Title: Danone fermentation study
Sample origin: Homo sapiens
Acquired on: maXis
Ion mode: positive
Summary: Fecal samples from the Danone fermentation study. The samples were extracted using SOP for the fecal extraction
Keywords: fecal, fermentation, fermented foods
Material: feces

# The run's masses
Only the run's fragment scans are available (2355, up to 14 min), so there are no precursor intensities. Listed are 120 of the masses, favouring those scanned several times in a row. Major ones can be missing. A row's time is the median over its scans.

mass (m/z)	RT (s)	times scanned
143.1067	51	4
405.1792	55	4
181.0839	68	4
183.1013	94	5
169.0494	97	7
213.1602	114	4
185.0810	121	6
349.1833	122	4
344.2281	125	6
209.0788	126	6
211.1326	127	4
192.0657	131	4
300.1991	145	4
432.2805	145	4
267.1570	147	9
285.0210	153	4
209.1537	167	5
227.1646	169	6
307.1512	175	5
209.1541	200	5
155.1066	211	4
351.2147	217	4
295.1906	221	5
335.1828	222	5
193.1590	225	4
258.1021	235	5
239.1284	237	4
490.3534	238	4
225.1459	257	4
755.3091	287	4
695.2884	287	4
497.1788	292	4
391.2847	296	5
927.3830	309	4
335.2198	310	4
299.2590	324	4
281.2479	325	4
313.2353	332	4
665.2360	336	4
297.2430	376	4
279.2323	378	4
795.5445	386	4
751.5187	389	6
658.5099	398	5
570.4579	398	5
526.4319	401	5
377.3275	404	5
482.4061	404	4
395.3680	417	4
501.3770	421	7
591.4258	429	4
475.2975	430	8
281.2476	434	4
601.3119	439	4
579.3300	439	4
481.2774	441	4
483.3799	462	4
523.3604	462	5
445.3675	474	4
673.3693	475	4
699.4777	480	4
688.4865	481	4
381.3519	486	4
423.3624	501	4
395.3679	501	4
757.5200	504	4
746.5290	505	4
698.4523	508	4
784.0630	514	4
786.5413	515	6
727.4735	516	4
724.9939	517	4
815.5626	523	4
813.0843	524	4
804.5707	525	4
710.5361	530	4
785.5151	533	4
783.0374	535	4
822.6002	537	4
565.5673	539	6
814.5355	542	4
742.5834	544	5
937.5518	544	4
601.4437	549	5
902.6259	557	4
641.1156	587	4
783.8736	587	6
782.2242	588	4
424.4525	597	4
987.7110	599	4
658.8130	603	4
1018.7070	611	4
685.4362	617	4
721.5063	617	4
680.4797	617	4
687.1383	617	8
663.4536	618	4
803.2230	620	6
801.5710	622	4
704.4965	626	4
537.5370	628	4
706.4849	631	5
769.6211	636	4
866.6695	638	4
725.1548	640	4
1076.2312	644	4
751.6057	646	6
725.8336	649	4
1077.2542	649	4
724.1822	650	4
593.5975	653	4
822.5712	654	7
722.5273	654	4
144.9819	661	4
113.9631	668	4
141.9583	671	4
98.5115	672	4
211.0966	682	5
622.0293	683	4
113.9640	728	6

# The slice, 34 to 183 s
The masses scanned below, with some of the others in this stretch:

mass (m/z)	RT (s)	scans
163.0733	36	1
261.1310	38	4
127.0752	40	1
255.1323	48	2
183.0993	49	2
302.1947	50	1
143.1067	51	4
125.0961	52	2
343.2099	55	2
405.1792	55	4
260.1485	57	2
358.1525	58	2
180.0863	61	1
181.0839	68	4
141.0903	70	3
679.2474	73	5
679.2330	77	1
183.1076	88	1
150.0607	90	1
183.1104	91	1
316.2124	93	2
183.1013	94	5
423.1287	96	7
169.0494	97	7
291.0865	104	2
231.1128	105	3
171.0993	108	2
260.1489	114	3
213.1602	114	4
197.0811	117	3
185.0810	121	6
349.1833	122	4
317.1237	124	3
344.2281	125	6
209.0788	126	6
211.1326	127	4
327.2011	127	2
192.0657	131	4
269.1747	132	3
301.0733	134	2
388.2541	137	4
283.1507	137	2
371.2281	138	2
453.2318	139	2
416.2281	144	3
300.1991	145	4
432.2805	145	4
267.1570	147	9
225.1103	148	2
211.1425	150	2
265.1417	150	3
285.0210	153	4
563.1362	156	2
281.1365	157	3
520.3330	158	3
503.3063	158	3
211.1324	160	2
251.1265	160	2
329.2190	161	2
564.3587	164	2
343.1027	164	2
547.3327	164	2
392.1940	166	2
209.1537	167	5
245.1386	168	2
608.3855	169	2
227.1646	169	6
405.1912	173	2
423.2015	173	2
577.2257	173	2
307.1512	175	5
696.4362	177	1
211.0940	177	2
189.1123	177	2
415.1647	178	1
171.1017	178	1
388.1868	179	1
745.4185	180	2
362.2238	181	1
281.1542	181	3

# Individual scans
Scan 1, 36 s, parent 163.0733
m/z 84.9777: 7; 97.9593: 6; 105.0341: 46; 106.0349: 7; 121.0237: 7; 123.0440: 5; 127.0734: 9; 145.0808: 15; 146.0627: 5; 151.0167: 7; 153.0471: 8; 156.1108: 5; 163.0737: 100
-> The ion is C8H12NaO2+. This scan alone may not settle the call.

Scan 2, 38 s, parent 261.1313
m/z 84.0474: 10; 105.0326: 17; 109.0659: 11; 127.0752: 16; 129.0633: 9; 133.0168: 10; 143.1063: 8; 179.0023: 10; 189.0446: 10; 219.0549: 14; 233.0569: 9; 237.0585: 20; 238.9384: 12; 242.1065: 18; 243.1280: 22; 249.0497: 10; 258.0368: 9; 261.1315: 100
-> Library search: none. No formula scored well. Low-mass fragments fit 143.1063 C8H15O2+, 127.0752 C7H11O2+.

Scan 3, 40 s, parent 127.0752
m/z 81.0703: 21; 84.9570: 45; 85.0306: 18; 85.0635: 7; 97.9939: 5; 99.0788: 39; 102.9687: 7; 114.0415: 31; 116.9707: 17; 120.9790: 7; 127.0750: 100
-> Best ion formula, uncertain: C7H11O2+.

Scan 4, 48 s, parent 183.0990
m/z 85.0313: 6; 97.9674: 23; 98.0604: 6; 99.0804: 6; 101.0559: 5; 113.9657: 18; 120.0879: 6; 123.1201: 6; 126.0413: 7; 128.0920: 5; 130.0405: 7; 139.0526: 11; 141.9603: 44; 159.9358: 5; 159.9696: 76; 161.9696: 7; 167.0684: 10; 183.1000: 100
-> Likely inorganic or metal-containing ion. This scan alone may not settle the call. (p = 0.78)

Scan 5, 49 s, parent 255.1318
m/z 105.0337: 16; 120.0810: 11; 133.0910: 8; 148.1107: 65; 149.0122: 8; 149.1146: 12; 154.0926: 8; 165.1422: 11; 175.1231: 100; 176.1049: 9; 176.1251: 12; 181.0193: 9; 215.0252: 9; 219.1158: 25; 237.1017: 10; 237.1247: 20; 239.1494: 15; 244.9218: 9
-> Best ion formula, uncertain: C10H20N2NaO4+. This spectrum alone may not be enough to confirm it. Much of the strong signal is not assigned to this ion.

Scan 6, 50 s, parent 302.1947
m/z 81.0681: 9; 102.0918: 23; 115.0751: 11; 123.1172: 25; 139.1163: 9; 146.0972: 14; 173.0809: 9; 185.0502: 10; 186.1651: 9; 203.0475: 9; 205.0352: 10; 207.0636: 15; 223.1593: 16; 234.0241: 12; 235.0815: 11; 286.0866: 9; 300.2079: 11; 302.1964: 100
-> Best ion formula, uncertain: C15H28NO5+. This scan alone may not settle the call.

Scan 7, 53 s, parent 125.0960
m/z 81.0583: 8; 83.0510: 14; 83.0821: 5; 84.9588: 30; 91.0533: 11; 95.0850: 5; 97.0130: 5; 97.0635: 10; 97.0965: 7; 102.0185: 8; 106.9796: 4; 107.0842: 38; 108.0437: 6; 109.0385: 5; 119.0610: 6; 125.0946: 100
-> The ion is C8H13O+. This scan alone may not settle the call.

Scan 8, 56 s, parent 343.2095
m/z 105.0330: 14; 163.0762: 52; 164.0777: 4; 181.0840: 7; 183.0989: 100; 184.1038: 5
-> The ion is C16H32NaO6+. This scan alone may not settle the call. (p = 0.97).
Peak assignments: 183.0989: C8H16NaO3+ loss of C8H16O3 | 181.0840: C8H14NaO3+ loss of C8H18O3 | 105.0330: C7H5O+

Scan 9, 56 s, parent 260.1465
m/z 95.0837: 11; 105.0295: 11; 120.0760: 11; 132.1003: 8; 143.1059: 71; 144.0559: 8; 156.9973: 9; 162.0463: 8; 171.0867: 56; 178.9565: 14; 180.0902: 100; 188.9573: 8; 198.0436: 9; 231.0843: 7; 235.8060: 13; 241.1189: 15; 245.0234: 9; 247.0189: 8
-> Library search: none. No formula scored well. Low-mass fragments fit 171.0867 C6H11N4O2+.

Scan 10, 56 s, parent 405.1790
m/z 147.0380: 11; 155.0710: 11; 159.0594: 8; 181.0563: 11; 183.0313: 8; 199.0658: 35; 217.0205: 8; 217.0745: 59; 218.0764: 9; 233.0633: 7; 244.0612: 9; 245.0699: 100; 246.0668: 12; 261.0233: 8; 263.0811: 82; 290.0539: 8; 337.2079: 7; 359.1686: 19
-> Best ion formula, uncertain: C24H25N2O4+. This scan alone may not settle the call. (p = 0.63).
Peak assignments: 263.0811: C16H11N2O2+ loss of C8H14O2 | 246.0668: C17H10O2+• | 245.0699: C16H9N2O+ loss of C8H16O3 | 244.0612: C13H10NO4+ loss of C11H15N | 155.0710: C8H11O3+

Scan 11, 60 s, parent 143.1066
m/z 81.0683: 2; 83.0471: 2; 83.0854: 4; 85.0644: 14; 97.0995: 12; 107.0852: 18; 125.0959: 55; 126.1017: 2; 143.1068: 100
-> Likely formula C8H14O2 ([M+H]+, ion C8H15O2+). (p = 0.79).
Peak assignments: 143.1068: C8H15O2+ (precursor) | 125.0959: C8H13O+ loss of H2O | 107.0852: C8H11+ loss of 2 H2O | 85.0644: C5H9O+ loss of C3H6O | 83.0854: C6H11+ loss of C2H4O2

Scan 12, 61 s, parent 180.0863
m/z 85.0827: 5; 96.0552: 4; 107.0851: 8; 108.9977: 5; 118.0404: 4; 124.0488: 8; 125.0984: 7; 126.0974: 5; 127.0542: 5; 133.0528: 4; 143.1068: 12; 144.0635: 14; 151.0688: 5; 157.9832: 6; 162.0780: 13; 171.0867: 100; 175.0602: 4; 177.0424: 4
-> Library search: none. No formula scored well.

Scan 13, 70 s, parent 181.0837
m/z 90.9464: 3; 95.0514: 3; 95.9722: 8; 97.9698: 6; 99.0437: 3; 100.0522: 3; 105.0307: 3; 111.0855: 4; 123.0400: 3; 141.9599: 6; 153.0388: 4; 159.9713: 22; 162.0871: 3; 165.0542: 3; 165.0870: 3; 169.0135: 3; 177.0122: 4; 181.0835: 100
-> Likely inorganic or metal-containing ion. This scan alone may not settle the call. (p = 0.78)

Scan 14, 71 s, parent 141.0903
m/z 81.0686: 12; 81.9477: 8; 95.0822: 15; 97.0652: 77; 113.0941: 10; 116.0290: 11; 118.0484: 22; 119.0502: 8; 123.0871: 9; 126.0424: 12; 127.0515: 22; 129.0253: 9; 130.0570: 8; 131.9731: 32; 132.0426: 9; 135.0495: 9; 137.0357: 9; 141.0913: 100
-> The ion is C8H13O2+. This scan alone may not settle the call.

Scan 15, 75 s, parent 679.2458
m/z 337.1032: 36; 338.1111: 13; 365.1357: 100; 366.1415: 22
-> Best ion formula, uncertain: C35H35N8O5S+. This scan alone may not settle the call. (p = 0.73).
Ranked candidates for C35H34N8O5S [M+H]+: [C-]#[N+]C(=Cc1cc2c(s1)-c1ccc(N(C)CCOC(=O)NCc3ccc(COc4nc(N)nc5nc[nH]c45)cc3)cc1C2(C)C)C(=O)OC 20% | COC(=O)C(C#N)=Cc1cc2c(s1)-c1ccc(N(C)CCOC(=O)NCc3ccc(COc4nc(N)nc5nc[nH]c45)cc3)cc1C2(C)C 9% | not listed 71%

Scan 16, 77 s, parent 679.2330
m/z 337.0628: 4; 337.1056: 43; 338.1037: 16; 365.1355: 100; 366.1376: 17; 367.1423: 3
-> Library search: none. Tentative formulas, best first: C35H39N2O10S+, score 0.14.

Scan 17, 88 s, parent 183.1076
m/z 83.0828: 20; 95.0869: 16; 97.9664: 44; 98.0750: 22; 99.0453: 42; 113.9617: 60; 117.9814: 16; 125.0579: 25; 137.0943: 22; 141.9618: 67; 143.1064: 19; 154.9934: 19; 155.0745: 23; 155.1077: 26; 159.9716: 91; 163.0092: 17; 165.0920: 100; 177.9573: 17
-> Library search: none. No formula scored well.

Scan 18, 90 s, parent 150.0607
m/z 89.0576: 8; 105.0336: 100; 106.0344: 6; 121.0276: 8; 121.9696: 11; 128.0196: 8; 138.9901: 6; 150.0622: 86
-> Best ion formula, uncertain: C7H10NaO2+. What was isolated is the M+1 isotope of that ion.

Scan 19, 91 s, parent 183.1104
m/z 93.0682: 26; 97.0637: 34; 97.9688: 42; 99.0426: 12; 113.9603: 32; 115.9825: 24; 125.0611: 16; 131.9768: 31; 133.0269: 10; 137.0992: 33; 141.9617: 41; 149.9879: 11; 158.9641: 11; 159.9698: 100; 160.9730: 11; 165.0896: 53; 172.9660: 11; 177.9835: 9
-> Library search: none. No formula scored well.

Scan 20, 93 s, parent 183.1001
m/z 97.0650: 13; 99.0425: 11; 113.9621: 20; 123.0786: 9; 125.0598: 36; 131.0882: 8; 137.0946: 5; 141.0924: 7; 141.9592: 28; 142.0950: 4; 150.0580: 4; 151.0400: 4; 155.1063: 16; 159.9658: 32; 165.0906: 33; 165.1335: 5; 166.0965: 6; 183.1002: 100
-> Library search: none. No formula scored well. Neutral losses: CH2O2 to 137.0946, C2H4O2 to 123.0786. Low-mass fragments fit 155.1063 C9H15O2+, 125.0598 C7H9O2+, 97.0650 C6H9O+.

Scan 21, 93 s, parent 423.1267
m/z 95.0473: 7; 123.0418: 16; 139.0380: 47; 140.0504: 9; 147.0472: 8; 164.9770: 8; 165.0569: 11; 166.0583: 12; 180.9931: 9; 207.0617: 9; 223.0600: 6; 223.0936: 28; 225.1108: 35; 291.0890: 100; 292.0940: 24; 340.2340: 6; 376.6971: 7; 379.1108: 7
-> The ion is C20H23O10+. This scan alone may not settle the call.

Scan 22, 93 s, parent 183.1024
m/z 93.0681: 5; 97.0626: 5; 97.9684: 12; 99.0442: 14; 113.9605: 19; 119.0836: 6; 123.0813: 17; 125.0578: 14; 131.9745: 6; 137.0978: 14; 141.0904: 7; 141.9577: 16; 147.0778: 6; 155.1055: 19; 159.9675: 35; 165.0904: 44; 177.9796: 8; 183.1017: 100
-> Best ion formula, uncertain: C10H15O3+. This scan alone may not settle the call.

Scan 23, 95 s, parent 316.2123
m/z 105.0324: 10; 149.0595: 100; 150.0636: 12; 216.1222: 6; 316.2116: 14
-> The ion is C16H30NO5+. This scan alone may not settle the call. (p = 0.94).
Peak assignments: 316.2116: C16H30NO5+ (precursor) | 216.1222: C10H18NO4+ loss of C6H12O | 149.0595: C9H9O2+ | 105.0324: C7H5O+

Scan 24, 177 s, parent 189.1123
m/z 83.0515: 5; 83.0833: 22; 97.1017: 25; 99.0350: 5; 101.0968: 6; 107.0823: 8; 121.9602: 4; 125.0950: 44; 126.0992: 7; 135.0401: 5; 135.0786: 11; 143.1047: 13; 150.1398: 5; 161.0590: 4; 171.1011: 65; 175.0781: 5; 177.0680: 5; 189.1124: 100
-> Likely formula C9H16O4 ([M+H]+, ion C9H17O4+). This scan alone may not settle the call. (p = 0.91).
Peak assignments: 189.1124: C9H17O4+ (precursor) | 171.1011: C9H15O3+ loss of H2O | 125.0950: C8H13O+ loss of CH2O2 + H2O | 101.0968: C6H13O+ loss of C3H4O3 | 97.1017: C7H13+ loss of C2H4O4
Ranked candidates for C9H16O4 [M+H]+: Azelaic acid, O=C(O)CCCCCCCC(=O)O 36% | not listed 64%

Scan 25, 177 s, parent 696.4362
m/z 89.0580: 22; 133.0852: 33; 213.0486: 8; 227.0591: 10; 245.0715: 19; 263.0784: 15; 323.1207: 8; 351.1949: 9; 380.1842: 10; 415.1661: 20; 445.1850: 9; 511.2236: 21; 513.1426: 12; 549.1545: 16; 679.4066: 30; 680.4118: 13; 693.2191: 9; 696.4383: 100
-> Best ion formula, uncertain: C30H66NO16+. This scan alone may not settle the call.

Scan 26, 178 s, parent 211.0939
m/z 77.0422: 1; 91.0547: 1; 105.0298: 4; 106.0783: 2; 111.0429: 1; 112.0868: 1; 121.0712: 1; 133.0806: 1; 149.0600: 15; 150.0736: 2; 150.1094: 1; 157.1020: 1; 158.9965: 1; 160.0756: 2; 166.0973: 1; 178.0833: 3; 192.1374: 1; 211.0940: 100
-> Comes out with scan 24, and together they fit one molecule, C9H16O4, as [M+H]+ there and [M+Na]+ here. That would make the ion C9H16NaO4+.

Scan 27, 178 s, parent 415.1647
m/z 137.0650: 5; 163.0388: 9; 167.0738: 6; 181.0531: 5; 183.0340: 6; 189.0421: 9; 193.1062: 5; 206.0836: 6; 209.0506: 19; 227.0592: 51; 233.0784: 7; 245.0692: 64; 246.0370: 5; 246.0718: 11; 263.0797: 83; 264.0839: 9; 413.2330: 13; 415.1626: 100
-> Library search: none. Tentative formulas, best first: C17H27N4O6S+, score 0.08.

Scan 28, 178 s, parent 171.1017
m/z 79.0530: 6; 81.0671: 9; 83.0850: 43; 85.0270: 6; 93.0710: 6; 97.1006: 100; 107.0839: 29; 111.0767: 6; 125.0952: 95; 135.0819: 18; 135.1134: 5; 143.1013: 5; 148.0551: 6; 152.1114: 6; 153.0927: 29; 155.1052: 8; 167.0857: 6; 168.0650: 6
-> Appears at about the same time as scan 24, and the two masses fit one molecule, C9H16O4, as [M+H]+ there and [M+H-H2O]+ here. That would make the ion C9H15O3+.
Peak assignments: 125.0952: C8H13O+ loss of CH2O2 | 97.1006: C7H13+ loss of C2H2O3 | 83.0850: C6H11+ loss of C3H4O3

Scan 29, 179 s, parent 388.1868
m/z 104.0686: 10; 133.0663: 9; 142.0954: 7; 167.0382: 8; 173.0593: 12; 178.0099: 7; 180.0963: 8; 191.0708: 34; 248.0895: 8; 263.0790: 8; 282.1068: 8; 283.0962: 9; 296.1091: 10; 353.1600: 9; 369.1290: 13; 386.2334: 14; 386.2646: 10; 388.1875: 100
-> Best ion formula, uncertain: C20H26N3O5+.

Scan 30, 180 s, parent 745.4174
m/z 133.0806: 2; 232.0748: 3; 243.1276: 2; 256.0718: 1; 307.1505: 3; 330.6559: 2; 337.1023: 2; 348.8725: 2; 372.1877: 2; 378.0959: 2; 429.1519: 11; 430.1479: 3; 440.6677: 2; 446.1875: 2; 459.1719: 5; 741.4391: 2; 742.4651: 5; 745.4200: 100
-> Best ion formula, uncertain: C32H66NaO17+. Another ion of the same compound would help confirm this.

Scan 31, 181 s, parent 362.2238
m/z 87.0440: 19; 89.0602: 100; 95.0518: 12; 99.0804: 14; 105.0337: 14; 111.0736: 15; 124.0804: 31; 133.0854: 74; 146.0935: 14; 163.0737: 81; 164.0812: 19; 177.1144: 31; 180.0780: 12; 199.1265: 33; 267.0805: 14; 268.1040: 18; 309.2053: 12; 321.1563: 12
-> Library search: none. No formula scored well. Low-mass fragments fit 99.0804 C6H11O+, 89.0602 C4H9O2+, 87.0440 C4H7O2+.

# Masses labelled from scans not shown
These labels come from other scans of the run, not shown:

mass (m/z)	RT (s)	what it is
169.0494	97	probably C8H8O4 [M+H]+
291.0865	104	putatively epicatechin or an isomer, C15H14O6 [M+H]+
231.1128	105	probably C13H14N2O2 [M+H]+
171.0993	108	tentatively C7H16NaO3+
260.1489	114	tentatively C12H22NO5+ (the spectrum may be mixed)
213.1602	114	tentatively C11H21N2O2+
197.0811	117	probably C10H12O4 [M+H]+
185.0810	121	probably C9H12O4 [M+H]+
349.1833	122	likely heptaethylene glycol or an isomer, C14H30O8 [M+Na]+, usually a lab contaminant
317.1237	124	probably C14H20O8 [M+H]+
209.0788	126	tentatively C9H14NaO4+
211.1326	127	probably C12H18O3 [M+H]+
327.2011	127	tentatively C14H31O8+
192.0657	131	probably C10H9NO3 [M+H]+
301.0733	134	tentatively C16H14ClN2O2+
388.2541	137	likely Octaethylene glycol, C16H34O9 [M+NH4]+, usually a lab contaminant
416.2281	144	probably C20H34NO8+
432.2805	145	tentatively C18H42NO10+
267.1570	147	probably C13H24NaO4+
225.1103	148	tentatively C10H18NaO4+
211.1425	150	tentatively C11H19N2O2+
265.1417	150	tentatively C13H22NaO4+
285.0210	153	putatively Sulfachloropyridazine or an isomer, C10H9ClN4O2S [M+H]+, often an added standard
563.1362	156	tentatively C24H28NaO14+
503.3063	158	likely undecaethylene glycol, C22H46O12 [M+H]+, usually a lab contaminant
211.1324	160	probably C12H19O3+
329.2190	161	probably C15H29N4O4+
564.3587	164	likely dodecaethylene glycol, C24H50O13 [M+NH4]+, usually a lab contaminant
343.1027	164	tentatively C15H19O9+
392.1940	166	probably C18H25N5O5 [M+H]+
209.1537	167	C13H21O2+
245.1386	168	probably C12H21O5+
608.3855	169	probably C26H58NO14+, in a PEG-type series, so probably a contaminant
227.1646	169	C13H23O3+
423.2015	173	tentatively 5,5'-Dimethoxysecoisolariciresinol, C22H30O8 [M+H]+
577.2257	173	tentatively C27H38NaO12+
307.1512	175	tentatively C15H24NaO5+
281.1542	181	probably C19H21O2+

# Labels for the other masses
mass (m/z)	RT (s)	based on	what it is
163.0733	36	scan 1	probably C8H12NaO2+
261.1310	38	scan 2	unlabelled
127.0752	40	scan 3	tentatively C7H11O2+
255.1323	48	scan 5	tentatively C10H20N2NaO4+ (the spectrum may be mixed)
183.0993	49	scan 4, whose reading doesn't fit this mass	unlabelled
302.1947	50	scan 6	tentatively C15H28NO5+
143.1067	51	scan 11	probably C8H14O2 [M+H]+
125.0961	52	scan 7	probably C8H13O+
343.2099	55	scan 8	probably C16H32NaO6+
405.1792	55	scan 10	tentatively C24H25N2O4+
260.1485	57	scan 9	unlabelled
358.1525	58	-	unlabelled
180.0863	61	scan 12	unlabelled
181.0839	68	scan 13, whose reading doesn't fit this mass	unlabelled
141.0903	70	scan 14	probably C8H13O2+
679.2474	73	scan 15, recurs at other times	tentatively C35H35N8O5S+ (perhaps background, or a peak's tail)
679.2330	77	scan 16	unlabelled
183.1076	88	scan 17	unlabelled
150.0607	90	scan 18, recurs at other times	perhaps an isotope peak of C7H10NaO2+ (perhaps background, or a peak's tail)
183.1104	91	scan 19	unlabelled
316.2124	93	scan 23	probably C16H30NO5+
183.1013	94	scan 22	tentatively C10H15O3+
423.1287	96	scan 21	probably C20H23O10+
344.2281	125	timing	probably [M+NH4]+ of the molecule that gives 349.1833 (likely heptaethylene glycol or an isomer), usually a lab contaminant
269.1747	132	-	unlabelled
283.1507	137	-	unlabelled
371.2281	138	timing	probably [M+H]+ of the molecule that gives 388.2541 (likely Octaethylene glycol), usually a lab contaminant
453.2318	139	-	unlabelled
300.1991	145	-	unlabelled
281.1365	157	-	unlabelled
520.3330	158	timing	probably [M+NH4]+ of the molecule that gives 503.3063 (likely undecaethylene glycol), usually a lab contaminant
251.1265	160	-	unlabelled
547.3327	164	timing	probably [M+H]+ of the molecule that gives 564.3587 (likely dodecaethylene glycol), usually a lab contaminant
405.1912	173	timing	probably [M+H-H2O]+ of the molecule that gives 423.2015 (tentatively 5,5'-Dimethoxysecoisolariciresinol)
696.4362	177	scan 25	tentatively C30H66NO16+, in a PEG-type series, so probably a contaminant
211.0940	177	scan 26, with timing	probably [M+Na]+ of the molecule that gives 189.1123 (C9H16O4)
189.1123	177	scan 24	probably C9H16O4 [M+H]+
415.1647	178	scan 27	unlabelled
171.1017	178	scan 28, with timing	probably [M+H-H2O]+ of the molecule that gives 189.1123 (C9H16O4)
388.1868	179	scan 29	tentatively C20H26N3O5+
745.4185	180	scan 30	tentatively C32H66NaO17+
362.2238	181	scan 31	unlabelled

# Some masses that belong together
- At 122 s, 2 masses probably come from one molecule, likely heptaethylene glycol or an isomer (C14H30O8), usually a lab contaminant: 349.1833 [M+Na]+ and 344.2281 [M+NH4]+.
- At 137 s, 2 masses probably come from one molecule, likely Octaethylene glycol (C16H34O9), usually a lab contaminant: 388.2541 [M+NH4]+ and 371.2281 [M+H]+.
- At 158 s, 2 masses probably come from one molecule, likely undecaethylene glycol (C22H46O12), usually a lab contaminant: 503.3063 [M+H]+ and 520.3330 [M+NH4]+.
- At 164 s, 2 masses probably come from one molecule, likely dodecaethylene glycol (C24H50O13), usually a lab contaminant: 564.3587 [M+NH4]+ and 547.3327 [M+H]+.
- At 173 s, 2 masses probably come from one molecule, tentatively 5,5'-Dimethoxysecoisolariciresinol (C22H30O8): 423.2015 [M+H]+ and 405.1912 [M+H-H2O]+.
- At 177 s, 3 masses probably come from one molecule, C9H16O4: 189.1123 [M+H]+, 211.0940 [M+Na]+ and 171.1017 [M+H-H2O]+.